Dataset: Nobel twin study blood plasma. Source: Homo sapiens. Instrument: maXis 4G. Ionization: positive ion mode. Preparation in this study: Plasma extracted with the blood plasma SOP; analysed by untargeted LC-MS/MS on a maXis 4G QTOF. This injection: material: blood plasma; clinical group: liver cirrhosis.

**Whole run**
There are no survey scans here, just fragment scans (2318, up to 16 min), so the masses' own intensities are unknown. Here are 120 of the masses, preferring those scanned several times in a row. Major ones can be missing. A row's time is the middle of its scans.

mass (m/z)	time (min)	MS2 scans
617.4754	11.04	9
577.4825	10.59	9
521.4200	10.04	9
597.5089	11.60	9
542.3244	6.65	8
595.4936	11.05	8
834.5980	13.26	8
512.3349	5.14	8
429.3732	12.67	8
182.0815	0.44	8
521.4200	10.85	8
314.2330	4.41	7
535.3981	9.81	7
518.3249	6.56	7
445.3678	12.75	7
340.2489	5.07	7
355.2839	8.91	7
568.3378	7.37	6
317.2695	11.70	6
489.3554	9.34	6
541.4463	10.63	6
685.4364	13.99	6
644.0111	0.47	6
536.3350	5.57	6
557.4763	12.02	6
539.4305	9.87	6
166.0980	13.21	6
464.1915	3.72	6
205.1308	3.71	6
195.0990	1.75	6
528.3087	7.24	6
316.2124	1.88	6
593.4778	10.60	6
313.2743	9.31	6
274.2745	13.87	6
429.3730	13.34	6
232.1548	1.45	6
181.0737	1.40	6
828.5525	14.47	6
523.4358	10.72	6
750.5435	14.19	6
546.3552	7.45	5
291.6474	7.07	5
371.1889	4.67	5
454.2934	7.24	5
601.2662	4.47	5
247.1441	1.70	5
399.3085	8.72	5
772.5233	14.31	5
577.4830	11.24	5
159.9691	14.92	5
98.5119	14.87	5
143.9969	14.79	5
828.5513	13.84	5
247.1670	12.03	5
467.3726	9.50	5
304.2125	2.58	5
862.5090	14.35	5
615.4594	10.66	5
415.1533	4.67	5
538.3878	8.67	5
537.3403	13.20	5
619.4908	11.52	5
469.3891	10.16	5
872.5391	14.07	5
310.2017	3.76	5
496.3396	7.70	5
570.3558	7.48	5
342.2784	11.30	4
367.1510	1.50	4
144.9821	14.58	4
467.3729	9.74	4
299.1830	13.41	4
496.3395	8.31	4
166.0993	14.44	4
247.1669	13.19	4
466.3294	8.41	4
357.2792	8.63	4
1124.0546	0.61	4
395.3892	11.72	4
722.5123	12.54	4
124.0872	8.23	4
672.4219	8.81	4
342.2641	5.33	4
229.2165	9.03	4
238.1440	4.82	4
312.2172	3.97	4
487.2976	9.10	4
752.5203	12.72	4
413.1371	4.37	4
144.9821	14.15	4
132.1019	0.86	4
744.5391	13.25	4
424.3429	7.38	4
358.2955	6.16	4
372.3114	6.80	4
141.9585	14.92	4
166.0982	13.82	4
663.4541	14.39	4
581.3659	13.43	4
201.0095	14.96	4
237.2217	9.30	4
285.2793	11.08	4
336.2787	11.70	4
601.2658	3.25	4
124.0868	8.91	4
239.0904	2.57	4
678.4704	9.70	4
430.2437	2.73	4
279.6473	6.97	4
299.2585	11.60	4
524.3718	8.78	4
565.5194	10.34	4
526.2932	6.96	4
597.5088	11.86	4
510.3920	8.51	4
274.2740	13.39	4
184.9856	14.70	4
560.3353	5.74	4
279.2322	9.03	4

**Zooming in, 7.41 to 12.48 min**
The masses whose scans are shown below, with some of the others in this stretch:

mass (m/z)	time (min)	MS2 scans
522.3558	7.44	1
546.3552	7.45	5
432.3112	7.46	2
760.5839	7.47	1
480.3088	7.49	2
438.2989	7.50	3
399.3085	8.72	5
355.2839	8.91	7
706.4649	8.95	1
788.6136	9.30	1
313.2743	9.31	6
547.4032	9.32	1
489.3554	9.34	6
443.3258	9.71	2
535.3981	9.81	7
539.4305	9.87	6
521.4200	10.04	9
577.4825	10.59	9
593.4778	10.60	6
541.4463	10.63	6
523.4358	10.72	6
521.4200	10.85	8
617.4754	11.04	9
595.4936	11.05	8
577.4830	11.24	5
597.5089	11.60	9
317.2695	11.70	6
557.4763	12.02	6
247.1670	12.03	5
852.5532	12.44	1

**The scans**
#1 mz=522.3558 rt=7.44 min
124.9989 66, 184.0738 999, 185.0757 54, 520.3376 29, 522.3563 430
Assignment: Ion formula C26H53NO7P+; adduct and structure open. Class: Glycerophospholipids.
Fragment ions:
522.3563 = precursor
184.0738 = C5H15NO4P+
124.9989 = C2H6O4P+

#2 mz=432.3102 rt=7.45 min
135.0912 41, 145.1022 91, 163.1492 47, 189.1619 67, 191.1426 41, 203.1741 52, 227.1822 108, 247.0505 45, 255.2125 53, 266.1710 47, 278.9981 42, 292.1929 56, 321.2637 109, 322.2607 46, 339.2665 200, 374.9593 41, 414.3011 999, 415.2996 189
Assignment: Ion formula C26H42NO4+; adduct and structure open.
Fragment ions:
414.3011 = C26H40NO3+ (loss of H2O)
191.1426 = C13H19O+

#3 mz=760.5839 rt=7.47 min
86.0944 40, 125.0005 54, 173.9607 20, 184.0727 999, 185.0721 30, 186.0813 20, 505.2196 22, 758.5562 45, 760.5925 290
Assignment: phosphatidylcholine; PC 34:1; C42H82NO8P; [M+H]+.
Fragment ions:
760.5925 = precursor
184.0727 = C5H15NO4P+
125.0005 = C2H6O4P+

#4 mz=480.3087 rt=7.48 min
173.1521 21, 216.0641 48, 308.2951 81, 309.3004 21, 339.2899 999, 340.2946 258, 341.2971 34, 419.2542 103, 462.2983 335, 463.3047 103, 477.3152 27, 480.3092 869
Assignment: [M+H]+ of LPE 18:1, C23H46NO7P (rule-based lipid annotation). Double-bond position and branching are not determined.
Fragment ions:
480.3092 = precursor
462.2983 = C23H45NO6P+ (loss of H2O)
419.2542 = C21H40O6P+ (loss of C2H7NO)
339.2899 = C21H39O3+ (loss of C2H8NO4P)
308.2951 = C20H38NO+ (loss of C3H9O6P)
216.0641 = C5H15NO6P+

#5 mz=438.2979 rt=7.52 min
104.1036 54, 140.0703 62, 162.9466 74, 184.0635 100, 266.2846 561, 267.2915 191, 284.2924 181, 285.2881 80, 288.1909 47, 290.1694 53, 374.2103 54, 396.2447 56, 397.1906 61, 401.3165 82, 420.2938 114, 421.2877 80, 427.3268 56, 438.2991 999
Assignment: Ion formula C21H45NO6P+; adduct and structure open.
Fragment ions:
438.2991 = precursor
266.2846 = C18H36N+ (loss of C3H9O6P)
140.0703 = C7H10NO2+

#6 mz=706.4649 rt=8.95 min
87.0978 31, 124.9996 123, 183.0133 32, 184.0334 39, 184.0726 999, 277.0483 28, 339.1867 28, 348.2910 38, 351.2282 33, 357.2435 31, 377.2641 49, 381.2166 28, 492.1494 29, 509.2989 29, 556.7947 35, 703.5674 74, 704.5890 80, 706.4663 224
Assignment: A weak lead: PS 30:1, C36H68NO10P, [M+H]+.
Fragment ions:
706.4663 = precursor
184.0726 = C5H15NO4P+
124.9996 = C2H6O4P+

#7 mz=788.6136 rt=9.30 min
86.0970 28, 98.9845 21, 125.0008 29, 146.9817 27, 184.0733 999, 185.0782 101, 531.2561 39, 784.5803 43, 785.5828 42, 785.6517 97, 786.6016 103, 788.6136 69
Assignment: Ion C44H87NO8P+, likely [M+H]+ of C44H86NO8P; structure open. A better scan would help confirm this.
Fragment ions:
788.6136 = precursor
184.0733 = C5H15NO4P+

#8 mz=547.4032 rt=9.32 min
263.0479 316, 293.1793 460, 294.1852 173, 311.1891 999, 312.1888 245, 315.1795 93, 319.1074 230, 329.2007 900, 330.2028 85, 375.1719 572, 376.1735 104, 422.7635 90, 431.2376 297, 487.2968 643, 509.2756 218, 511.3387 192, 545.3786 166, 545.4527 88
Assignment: Not annotated.

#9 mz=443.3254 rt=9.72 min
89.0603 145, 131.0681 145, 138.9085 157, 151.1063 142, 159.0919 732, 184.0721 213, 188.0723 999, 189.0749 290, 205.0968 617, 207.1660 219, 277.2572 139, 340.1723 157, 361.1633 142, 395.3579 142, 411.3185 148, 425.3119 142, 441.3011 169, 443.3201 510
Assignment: Fragments with one fitting formula: 159.0919 C10H11N2+.

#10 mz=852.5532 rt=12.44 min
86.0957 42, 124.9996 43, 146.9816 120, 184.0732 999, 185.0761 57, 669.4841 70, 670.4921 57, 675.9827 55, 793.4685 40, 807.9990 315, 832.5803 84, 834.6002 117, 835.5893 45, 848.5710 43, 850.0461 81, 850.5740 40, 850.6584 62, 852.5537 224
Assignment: A weak lead: PC 42:10;O, C50H80NO9P, [M+H-H2O]+.
Fragment ions:
852.5537 = precursor
669.4841 = C38H70O7P+ (loss of C12H9NO)
184.0732 = C5H15NO4P+
124.9996 = C2H6O4P+
86.0957 = C5H12N+

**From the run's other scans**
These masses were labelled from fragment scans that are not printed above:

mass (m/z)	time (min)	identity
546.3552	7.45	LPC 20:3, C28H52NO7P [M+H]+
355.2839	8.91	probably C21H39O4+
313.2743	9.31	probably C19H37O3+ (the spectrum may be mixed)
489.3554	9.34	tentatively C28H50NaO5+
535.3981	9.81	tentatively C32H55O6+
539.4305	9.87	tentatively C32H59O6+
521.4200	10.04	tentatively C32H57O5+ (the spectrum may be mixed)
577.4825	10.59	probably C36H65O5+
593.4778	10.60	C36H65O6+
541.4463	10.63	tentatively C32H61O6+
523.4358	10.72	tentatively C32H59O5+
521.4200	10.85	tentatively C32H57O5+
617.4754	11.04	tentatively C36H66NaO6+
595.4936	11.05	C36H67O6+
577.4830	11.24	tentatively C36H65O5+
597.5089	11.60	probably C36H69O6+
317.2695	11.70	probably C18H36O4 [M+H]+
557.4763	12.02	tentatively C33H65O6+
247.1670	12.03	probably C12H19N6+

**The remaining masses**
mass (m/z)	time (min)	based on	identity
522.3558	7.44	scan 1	C26H53NO7P+
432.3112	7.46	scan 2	C26H42NO4+
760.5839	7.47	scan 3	PC 34:1, C42H82NO8P [M+H]+
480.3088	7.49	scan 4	LPE 18:1, C23H46NO7P [M+H]+
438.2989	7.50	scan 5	C21H45NO6P+
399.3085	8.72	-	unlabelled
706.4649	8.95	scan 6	tentatively PS 30:1, C36H68NO10P [M+H]+
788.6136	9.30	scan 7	probably C44H86NO8P [M+H]+
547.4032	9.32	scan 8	unlabelled
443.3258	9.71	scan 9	unlabelled
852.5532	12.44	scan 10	tentatively PC 42:10;O, C50H80NO9P [M+H-H2O]+